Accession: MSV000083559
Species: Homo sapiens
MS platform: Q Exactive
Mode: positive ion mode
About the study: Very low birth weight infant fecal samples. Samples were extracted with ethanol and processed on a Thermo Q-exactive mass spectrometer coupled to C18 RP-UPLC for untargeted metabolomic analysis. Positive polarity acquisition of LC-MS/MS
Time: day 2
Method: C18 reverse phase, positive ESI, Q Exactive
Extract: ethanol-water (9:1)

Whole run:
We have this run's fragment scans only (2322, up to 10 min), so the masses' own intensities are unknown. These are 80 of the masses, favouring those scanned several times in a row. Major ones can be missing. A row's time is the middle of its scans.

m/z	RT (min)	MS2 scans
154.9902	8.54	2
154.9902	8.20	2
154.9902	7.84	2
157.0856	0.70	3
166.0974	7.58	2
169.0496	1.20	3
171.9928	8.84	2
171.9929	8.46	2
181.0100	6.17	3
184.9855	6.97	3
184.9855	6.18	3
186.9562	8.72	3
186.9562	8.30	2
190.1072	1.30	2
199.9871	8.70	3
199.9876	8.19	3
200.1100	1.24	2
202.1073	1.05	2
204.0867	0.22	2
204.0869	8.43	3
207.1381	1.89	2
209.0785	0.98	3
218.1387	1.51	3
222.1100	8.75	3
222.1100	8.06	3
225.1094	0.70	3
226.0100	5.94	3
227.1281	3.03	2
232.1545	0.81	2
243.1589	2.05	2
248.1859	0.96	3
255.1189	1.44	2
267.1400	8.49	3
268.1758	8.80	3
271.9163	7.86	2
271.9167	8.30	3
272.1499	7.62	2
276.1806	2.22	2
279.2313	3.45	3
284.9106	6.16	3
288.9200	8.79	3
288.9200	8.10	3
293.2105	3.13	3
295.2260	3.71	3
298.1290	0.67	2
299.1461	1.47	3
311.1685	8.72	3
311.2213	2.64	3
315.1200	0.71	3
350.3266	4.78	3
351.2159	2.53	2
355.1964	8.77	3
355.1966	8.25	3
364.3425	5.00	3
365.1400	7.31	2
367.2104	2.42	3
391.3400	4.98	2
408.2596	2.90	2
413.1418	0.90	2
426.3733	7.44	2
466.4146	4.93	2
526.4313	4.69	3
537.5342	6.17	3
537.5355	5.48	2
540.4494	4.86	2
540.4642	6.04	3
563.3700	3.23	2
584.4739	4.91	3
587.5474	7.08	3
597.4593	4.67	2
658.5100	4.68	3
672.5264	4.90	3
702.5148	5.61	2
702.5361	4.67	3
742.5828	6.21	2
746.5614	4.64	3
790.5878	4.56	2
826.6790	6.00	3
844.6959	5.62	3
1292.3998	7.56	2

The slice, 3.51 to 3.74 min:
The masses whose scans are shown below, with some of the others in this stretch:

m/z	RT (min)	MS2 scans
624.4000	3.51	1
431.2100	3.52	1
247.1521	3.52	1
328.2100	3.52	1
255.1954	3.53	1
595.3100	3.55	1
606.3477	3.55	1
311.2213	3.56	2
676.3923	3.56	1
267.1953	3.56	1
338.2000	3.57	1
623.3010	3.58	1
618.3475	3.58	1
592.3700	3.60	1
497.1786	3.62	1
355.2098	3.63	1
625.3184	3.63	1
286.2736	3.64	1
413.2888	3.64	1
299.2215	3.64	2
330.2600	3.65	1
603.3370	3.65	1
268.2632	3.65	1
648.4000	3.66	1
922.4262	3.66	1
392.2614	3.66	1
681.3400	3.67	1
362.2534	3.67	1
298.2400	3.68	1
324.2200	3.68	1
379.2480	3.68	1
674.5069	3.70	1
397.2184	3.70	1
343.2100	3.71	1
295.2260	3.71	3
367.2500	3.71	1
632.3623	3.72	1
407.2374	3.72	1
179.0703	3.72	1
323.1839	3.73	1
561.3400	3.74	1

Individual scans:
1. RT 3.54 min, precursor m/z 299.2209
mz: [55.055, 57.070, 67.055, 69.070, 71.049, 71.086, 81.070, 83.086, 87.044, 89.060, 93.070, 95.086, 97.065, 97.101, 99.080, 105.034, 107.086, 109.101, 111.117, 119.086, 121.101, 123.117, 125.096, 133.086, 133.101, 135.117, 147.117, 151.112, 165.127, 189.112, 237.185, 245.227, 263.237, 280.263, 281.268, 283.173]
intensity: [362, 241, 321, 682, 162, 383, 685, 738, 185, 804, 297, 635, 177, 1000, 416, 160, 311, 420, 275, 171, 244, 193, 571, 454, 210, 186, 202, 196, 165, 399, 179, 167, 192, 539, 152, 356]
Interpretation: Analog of FA 18:2;O; mass difference +1.9793, +O -CH2. Ion C17H31O4+, neutral C17H30O4. Treat the relationship as a lead only.
Fragment ions: 55.055 C4H7+ | 57.070 C4H9+ | 67.055 C5H7+ | 69.070 C5H9+ | 71.049 C4H7O+ | 71.086 C5H11+ | 81.070 C6H9+ | 83.086 C6H11+ | 87.044 C4H7O2+ | 93.070 C7H9+ | 95.086 C7H11+ | 97.065 C6H9O+ | 97.101 C7H13+ | 99.080 C6H11O+ | 107.086 C8H11+ | 109.101 C8H13+ | 111.117 C8H15+ | 119.086 C9H11+ | 121.101 C9H13+ | 123.117 C9H15+ | 125.096 C8H13O+ | 133.101 C10H13+ | 135.117 C10H15+ | 147.117 C11H15+ | 151.112 C10H15O+ | 165.127 C11H17O+ | 189.112 C9H17O4+

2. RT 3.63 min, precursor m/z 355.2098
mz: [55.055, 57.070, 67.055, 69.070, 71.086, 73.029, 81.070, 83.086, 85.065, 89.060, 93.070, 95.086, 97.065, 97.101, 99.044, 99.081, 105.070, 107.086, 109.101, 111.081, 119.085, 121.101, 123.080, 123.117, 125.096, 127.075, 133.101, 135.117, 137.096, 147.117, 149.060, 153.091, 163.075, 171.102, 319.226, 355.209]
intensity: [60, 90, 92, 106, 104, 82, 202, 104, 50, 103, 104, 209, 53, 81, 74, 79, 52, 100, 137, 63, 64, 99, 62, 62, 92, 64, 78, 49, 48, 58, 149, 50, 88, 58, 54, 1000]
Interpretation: Tentative composition C19H31O6+. This ion alone may not settle the call.
Fragment ions: 55.055 C4H7+ | 57.070 C4H9+ | 67.055 C5H7+ | 69.070 C5H9+ | 71.086 C5H11+ | 73.029 C3H5O2+ | 81.070 C6H9+ | 83.086 C6H11+ | 85.065 C5H9O+ | 89.060 C4H9O2+ | 93.070 C7H9+ | 95.086 C7H11+ | 97.065 C6H9O+ | 97.101 C7H13+ | 99.044 C5H7O2+ | 99.081 C6H11O+ | 105.070 C8H9+ | 107.086 C8H11+ | 109.101 C8H13+ | 111.081 C7H11O+ | 119.085 C9H11+ | 121.101 C9H13+ | 123.080 C8H11O+ | 123.117 C9H15+ | 125.096 C8H13O+ | 127.075 C7H11O2+ | 133.101 C10H13+ | 135.117 C10H15+ | 137.096 C9H13O+ | 147.117 C11H15+ | 149.060 C9H9O2+ | 153.091 C9H13O2+ | 163.075 C10H11O2+ | 171.102 C9H15O3+ | 355.209 precursor

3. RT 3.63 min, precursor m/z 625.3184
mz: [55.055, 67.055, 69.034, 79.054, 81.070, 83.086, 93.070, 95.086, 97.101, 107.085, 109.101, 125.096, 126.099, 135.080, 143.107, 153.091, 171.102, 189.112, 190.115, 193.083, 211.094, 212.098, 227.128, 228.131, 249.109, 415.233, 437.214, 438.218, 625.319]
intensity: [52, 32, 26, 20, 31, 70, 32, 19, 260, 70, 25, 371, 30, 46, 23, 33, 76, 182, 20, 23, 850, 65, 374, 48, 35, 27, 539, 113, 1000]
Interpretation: Tentative composition C30H50NaO12+.
Fragment ions: 55.055 C4H7+ | 83.086 C6H11+ | 97.101 C7H13+ | 107.085 C8H11+ | 125.096 C8H13O+ | 135.080 C9H11O+ | 171.102 C9H15O3+ | 189.112 C9H17O4+ | 211.094 C9H16NaO4+ | 227.128 C12H19O4+ | 249.109 C12H18NaO4+ | 625.319 precursor

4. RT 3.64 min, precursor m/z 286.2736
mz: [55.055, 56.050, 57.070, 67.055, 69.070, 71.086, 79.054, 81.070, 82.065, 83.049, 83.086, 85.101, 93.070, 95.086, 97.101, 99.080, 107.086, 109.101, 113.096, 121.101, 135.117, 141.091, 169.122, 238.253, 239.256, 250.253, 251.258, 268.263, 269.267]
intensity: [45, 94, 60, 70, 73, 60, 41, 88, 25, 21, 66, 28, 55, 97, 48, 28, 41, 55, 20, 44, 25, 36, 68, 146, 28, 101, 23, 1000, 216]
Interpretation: C17H36NO2+; most likely C17H35NO2 as [M+H]+. No structure assigned.
Fragment ions: 55.055 C4H7+ | 56.050 C3H6N+ | 57.070 C4H9+ | 67.055 C5H7+ | 69.070 C5H9+ | 71.086 C5H11+ | 79.054 C6H7+ | 81.070 C6H9+ | 83.086 C6H11+ | 93.070 C7H9+ | 95.086 C7H11+ | 97.101 C7H13+ | 107.086 C8H11+ | 109.101 C8H13+ | 121.101 C9H13+ | 238.253 C16H32N+ loss of CH4O2 | 250.253 C17H32N+ loss of 2 H2O | 268.263 C17H34NO+ loss of H2O

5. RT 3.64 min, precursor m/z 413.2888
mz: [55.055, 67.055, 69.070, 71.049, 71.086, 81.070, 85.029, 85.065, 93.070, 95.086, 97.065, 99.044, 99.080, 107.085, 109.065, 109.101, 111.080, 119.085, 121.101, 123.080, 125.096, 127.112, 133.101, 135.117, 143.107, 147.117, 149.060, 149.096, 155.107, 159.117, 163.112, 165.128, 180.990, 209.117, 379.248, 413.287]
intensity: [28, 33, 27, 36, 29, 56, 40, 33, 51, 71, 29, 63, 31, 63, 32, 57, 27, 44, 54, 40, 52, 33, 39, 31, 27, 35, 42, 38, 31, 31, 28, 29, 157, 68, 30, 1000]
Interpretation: Tentative composition C23H41O6+. A better scan would help confirm this.
Fragment ions: 55.055 C4H7+ | 67.055 C5H7+ | 69.070 C5H9+ | 71.049 C4H7O+ | 71.086 C5H11+ | 81.070 C6H9+ | 85.029 C4H5O2+ | 85.065 C5H9O+ | 93.070 C7H9+ | 95.086 C7H11+ | 97.065 C6H9O+ | 99.044 C5H7O2+ | 99.080 C6H11O+ | 107.085 C8H11+ | 109.065 C7H9O+ | 109.101 C8H13+ | 111.080 C7H11O+ | 119.085 C9H11+ | 121.101 C9H13+ | 123.080 C8H11O+ | 125.096 C8H13O+ | 127.112 C8H15O+ | 133.101 C10H13+ | 135.117 C10H15+ | 143.107 C8H15O2+ | 147.117 C11H15+ | 149.060 C9H9O2+ | 149.096 C10H13O+ | 155.107 C9H15O2+ | 159.117 C12H15+ | 163.112 C11H15O+ | 165.128 C11H17O+ | 209.117 C12H17O3+ | 379.248 C22H35O5+ | 413.287 precursor

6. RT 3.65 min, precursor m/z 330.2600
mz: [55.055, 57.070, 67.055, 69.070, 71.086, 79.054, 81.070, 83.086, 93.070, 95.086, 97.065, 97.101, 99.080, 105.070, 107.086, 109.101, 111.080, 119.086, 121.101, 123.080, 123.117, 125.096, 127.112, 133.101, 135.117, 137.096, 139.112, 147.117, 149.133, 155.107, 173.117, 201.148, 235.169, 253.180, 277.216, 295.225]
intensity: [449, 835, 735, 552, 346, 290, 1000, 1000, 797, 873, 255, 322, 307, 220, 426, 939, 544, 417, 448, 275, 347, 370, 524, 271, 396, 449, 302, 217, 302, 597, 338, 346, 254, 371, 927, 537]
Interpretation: Fragments with one fitting formula: 123.117 C9H15+, 121.101 C9H13+, 119.086 C9H11+, 109.101 C8H13+, 107.086 C8H11+, 105.070 C8H9+, 97.101 C7H13+, 95.086 C7H11+, 93.070 C7H9+, 83.086 C6H11+, 81.070 C6H9+, 79.054 C6H7+, 71.086 C5H11+, 69.070 C5H9+, 67.055 C5H7+, 57.070 C4H9+, 55.055 C4H7+.

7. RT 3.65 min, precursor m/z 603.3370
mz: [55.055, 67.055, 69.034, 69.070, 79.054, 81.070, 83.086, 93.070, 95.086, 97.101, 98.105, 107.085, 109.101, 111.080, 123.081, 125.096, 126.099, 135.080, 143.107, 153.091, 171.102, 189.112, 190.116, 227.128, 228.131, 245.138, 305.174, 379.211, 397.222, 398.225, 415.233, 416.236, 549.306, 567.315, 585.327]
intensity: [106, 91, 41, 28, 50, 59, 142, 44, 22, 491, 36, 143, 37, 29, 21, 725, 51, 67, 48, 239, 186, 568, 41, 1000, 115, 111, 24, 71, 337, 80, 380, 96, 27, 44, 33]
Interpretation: Tentative composition C30H51O12+.
Fragment ions: 55.055 C4H7+ | 67.055 C5H7+ | 69.034 C4H5O+ | 79.054 C6H7+ | 81.070 C6H9+ | 83.086 C6H11+ | 93.070 C7H9+ | 97.101 C7H13+ | 107.085 C8H11+ | 125.096 C8H13O+ | 135.080 C9H11O+ | 143.107 C8H15O2+ | 153.091 C9H13O2+ | 171.102 C9H15O3+ | 189.112 C9H17O4+ | 227.128 C12H19O4+ | 245.138 C12H21O5+ | 379.211 C21H31O6+ | 397.222 C21H33O7+ | 415.233 C21H35O8+ | 567.315 C30H47O10+ loss of 2 H2O

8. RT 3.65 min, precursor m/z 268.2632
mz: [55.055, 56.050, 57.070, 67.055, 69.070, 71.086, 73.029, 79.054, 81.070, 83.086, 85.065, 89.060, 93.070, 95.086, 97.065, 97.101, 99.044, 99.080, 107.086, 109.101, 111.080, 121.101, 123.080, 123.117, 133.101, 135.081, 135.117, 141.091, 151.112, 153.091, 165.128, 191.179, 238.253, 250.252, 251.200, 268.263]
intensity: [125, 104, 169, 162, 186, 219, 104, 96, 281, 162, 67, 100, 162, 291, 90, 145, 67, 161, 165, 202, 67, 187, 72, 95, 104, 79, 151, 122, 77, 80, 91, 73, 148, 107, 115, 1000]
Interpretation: Elutes with scan 4, and the two masses fit one molecule, C17H35NO2, as [M+H]+ there and [M+H-H2O]+ here. That would make the ion C17H34NO+.
Fragment ions: 55.055 C4H7+ | 56.050 C3H6N+ | 57.070 C4H9+ | 67.055 C5H7+ | 69.070 C5H9+ | 71.086 C5H11+ | 79.054 C6H7+ | 81.070 C6H9+ | 83.086 C6H11+ | 85.065 C5H9O+ | 93.070 C7H9+ | 95.086 C7H11+ | 97.065 C6H9O+ | 97.101 C7H13+ | 99.080 C6H11O+ | 107.086 C8H11+ | 109.101 C8H13+ | 111.080 C7H11O+ | 121.101 C9H13+ | 123.080 C8H11O+ | 123.117 C9H15+ | 133.101 C10H13+ | 135.117 C10H15+ | 191.179 C14H23+ | 238.253 C16H32N+ loss of CH2O | 250.252 C17H32N+ loss of H2O | 268.263 precursor

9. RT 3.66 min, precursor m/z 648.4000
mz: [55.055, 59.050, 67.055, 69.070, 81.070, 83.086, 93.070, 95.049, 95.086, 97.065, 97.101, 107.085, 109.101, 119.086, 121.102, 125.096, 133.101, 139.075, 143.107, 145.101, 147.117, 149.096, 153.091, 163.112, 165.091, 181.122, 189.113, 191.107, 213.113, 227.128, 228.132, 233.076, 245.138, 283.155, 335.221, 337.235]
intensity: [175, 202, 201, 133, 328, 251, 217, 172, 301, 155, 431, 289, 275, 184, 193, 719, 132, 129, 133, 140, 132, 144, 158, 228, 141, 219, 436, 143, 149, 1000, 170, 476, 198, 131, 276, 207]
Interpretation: Tentative composition C32H58NO12+. A better scan would help confirm this.
Fragment ions: 55.055 C4H7+ | 59.050 C3H7O+ | 67.055 C5H7+ | 69.070 C5H9+ | 81.070 C6H9+ | 83.086 C6H11+ | 93.070 C7H9+ | 95.049 C6H7O+ | 95.086 C7H11+ | 97.065 C6H9O+ | 97.101 C7H13+ | 107.085 C8H11+ | 109.101 C8H13+ | 119.086 C9H11+ | 121.102 C9H13+ | 125.096 C8H13O+ | 133.101 C10H13+ | 139.075 C8H11O2+ | 143.107 C8H15O2+ | 145.101 C11H13+ | 147.117 C11H15+ | 149.096 C10H13O+ | 153.091 C9H13O2+ | 163.112 C11H15O+ | 165.091 C10H13O2+ | 181.122 C11H17O2+ | 189.113 C9H17O4+ | 191.107 C12H15O2+ | 213.113 C11H17O4+ | 227.128 C12H19O4+ | 245.138 C12H21O5+ | 283.155 C15H23O5+ | 335.221 C20H31O4+

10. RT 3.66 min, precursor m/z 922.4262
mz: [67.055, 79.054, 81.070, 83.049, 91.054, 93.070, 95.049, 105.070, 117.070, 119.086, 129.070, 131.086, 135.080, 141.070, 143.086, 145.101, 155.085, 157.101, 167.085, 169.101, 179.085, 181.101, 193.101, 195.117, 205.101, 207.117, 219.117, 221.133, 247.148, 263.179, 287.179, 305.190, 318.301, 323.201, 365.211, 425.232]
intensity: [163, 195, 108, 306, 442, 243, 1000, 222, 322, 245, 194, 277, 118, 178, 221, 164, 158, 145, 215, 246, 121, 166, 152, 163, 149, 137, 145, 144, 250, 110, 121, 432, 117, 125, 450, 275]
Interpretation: Fragments with one fitting formula: 169.101 C13H13+, 157.101 C12H13+, 155.085 C12H11+, 145.101 C11H13+, 143.086 C11H11+, 141.070 C11H9+, 131.086 C10H11+, 129.070 C10H9+, 119.086 C9H11+, 117.070 C9H9+, 105.070 C8H9+, 93.070 C7H9+, 91.054 C7H7+, 81.070 C6H9+, 79.054 C6H7+, 67.055 C5H7+.

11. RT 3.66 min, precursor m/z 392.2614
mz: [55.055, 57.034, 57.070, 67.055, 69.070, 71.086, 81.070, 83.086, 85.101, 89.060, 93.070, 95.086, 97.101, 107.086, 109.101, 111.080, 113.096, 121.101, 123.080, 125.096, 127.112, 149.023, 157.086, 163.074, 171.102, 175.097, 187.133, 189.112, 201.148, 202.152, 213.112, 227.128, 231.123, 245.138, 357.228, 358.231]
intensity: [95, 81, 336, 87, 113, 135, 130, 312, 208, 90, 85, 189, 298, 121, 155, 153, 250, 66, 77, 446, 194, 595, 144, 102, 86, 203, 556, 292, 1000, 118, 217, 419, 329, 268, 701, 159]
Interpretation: Tentative composition C19H38NO7+.
Fragment ions: 55.055 C4H7+ | 57.034 C3H5O+ | 57.070 C4H9+ | 67.055 C5H7+ | 69.070 C5H9+ | 71.086 C5H11+ | 81.070 C6H9+ | 83.086 C6H11+ | 85.101 C6H13+ | 89.060 C4H9O2+ | 93.070 C7H9+ | 95.086 C7H11+ | 97.101 C7H13+ | 107.086 C8H11+ | 109.101 C8H13+ | 111.080 C7H11O+ | 113.096 C7H13O+ | 121.101 C9H13+ | 123.080 C8H11O+ | 125.096 C8H13O+ | 127.112 C8H15O+ | 149.023 C8H5O3+ | 157.086 C8H13O3+ | 171.102 C9H15O3+ | 175.097 C8H15O4+ | 187.133 C10H19O3+ | 189.112 C9H17O4+ | 201.148 C11H21O3+ | 213.112 C11H17O4+ | 231.123 C11H19O5+ | 245.138 C12H21O5+ | 357.228 C19H33O6+ loss of H2O + NH3

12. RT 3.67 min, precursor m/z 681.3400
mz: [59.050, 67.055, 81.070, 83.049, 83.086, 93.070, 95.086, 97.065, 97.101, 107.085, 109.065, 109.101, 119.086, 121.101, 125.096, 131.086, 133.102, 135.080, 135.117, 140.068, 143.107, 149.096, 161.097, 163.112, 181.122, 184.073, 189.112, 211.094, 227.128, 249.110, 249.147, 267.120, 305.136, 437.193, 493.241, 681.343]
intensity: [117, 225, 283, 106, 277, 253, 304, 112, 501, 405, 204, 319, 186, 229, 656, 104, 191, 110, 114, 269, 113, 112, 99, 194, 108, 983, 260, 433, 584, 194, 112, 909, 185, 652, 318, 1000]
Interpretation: Fragments with one fitting formula: 135.117 C10H15+, 133.102 C10H13+, 131.086 C10H11+, 121.101 C9H13+, 119.086 C9H11+, 109.101 C8H13+, 107.085 C8H11+, 97.101 C7H13+, 95.086 C7H11+, 93.070 C7H9+, 83.086 C6H11+, 81.070 C6H9+, 67.055 C5H7+, 59.050 C3H7O+.

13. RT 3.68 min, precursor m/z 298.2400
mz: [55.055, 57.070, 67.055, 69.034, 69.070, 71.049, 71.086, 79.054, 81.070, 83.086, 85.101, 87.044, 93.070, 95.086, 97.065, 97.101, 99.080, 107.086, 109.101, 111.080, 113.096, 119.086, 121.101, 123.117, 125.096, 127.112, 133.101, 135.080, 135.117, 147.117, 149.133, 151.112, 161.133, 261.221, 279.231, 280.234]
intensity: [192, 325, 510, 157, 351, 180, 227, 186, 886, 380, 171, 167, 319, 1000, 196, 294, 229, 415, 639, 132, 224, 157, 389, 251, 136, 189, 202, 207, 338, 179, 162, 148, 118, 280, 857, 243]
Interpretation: Fragments with one fitting formula: 149.133 C11H17+, 97.101 C7H13+, 95.086 C7H11+, 93.070 C7H9+, 87.044 C4H7O2+, 85.101 C6H13+, 83.086 C6H11+, 81.070 C6H9+, 79.054 C6H7+, 71.086 C5H11+, 69.070 C5H9+, 67.055 C5H7+, 57.070 C4H9+, 55.055 C4H7+.

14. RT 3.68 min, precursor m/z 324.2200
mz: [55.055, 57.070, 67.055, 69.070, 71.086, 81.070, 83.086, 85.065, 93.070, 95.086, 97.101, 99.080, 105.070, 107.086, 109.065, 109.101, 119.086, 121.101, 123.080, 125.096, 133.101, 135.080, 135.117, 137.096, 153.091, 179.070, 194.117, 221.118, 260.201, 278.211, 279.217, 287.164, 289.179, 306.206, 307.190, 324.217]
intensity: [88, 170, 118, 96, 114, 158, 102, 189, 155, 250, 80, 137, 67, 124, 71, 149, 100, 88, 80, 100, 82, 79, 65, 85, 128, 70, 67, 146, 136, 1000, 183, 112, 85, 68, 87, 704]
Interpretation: Tentative composition C18H30NO4+.
Fragment ions: 55.055 C4H7+ | 57.070 C4H9+ | 67.055 C5H7+ | 69.070 C5H9+ | 71.086 C5H11+ | 81.070 C6H9+ | 83.086 C6H11+ | 85.065 C5H9O+ | 93.070 C7H9+ | 95.086 C7H11+ | 97.101 C7H13+ | 99.080 C6H11O+ | 105.070 C8H9+ | 107.086 C8H11+ | 109.065 C7H9O+ | 109.101 C8H13+ | 119.086 C9H11+ | 121.101 C9H13+ | 123.080 C8H11O+ | 125.096 C8H13O+ | 133.101 C10H13+ | 135.080 C9H11O+ | 135.117 C10H15+ | 137.096 C9H13O+ | 153.091 C9H13O2+ | 179.070 C10H11O3+ | 194.117 C11H16NO2+ | 221.118 C13H17O3+ | 260.201 C17H26NO+ loss of CH2O2 + H2O | 278.211 C17H28NO2+ loss of CH2O2 | 289.179 C18H25O3+ loss of H2O + NH3 | 306.206 C18H28NO3+ loss of H2O | 307.190 C18H27O4+ loss of NH3 | 324.217 precursor

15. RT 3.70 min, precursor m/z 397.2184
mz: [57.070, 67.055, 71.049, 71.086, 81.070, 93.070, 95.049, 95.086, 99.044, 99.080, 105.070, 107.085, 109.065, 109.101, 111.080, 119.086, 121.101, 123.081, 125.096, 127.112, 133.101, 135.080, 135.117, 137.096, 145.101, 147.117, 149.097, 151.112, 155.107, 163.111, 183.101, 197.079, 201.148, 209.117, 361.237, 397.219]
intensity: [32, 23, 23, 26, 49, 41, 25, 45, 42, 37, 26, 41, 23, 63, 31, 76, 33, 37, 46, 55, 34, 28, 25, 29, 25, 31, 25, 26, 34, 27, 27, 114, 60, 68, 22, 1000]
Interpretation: Fragments with one fitting formula: 147.117 C11H15+, 145.101 C11H13+, 135.117 C10H15+, 133.101 C10H13+, 121.101 C9H13+, 119.086 C9H11+, 109.101 C8H13+, 107.085 C8H11+, 105.070 C8H9+, 95.086 C7H11+, 93.070 C7H9+, 81.070 C6H9+, 71.086 C5H11+, 67.055 C5H7+, 57.070 C4H9+. Tentative formulas, best first: C19H34NaO7+, score 0.11.

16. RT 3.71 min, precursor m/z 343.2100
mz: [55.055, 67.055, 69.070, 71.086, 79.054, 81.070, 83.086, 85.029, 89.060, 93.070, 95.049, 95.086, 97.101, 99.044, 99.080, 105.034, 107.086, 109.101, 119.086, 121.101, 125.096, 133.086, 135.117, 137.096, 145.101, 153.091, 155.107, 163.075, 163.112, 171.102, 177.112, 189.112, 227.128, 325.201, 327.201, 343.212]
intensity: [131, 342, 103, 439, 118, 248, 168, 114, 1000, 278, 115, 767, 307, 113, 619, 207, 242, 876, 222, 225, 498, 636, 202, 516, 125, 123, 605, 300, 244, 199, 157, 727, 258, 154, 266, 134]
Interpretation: C18H31O6+; most likely C18H30O6 as [M+H]+. No structure assigned.
Fragment ions: 55.055 C4H7+ | 67.055 C5H7+ | 69.070 C5H9+ | 71.086 C5H11+ | 79.054 C6H7+ | 81.070 C6H9+ | 83.086 C6H11+ | 85.029 C4H5O2+ | 89.060 C4H9O2+ | 93.070 C7H9+ | 95.049 C6H7O+ | 95.086 C7H11+ | 97.101 C7H13+ | 99.044 C5H7O2+ | 99.080 C6H11O+ | 105.034 C7H5O+ | 107.086 C8H11+ | 109.101 C8H13+ | 119.086 C9H11+ | 121.101 C9H13+ | 125.096 C8H13O+ | 133.086 C6H13O3+ | 135.117 C10H15+ | 137.096 C9H13O+ | 145.101 C11H13+ | 153.091 C9H13O2+ | 155.107 C9H15O2+ | 163.075 C10H11O2+ | 163.112 C11H15O+ | 171.102 C9H15O3+ | 177.112 C8H17O4+ | 189.112 C9H17O4+ | 227.128 C12H19O4+ | 325.201 C18H29O5+ loss of H2O | 343.212 precursor

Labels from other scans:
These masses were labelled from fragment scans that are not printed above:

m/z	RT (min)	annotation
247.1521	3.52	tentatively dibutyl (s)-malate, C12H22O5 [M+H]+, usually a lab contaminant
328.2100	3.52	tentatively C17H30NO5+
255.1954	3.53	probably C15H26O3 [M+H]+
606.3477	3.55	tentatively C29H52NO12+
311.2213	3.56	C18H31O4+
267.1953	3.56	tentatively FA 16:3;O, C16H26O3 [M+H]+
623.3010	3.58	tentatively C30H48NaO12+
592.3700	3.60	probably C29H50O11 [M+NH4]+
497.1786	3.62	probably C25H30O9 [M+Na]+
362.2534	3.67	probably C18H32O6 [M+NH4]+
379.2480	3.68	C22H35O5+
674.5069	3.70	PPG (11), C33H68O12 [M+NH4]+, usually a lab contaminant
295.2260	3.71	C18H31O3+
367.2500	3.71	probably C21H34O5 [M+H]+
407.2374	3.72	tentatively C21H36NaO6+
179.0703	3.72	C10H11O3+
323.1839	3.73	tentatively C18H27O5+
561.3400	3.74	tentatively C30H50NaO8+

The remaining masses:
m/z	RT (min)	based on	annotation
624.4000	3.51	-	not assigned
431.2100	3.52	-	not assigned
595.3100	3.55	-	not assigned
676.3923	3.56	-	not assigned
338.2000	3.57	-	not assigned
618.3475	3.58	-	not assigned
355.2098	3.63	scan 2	tentatively C19H31O6+
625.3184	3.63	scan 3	tentatively C30H50NaO12+
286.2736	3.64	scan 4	probably C17H35NO2 [M+H]+
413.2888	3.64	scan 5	tentatively C23H41O6+
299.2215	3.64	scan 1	C17H31O4+
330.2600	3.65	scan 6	not assigned
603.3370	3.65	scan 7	tentatively C30H51O12+
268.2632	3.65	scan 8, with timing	probably [M+H-H2O]+ of the molecule that gives 286.2736 (C17H35NO2)
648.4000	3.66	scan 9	tentatively C32H58NO12+
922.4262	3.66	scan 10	not assigned
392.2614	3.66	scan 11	tentatively C19H38NO7+
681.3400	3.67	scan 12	not assigned
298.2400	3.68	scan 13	not assigned
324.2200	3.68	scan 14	tentatively C18H30NO4+
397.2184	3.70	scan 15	not assigned
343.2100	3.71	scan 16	probably C18H30O6 [M+H]+
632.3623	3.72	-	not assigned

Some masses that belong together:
- At 3.64 min, 2 masses probably come from one molecule, C17H35NO2: 286.2736 [M+H]+ and 268.2632 [M+H-H2O]+.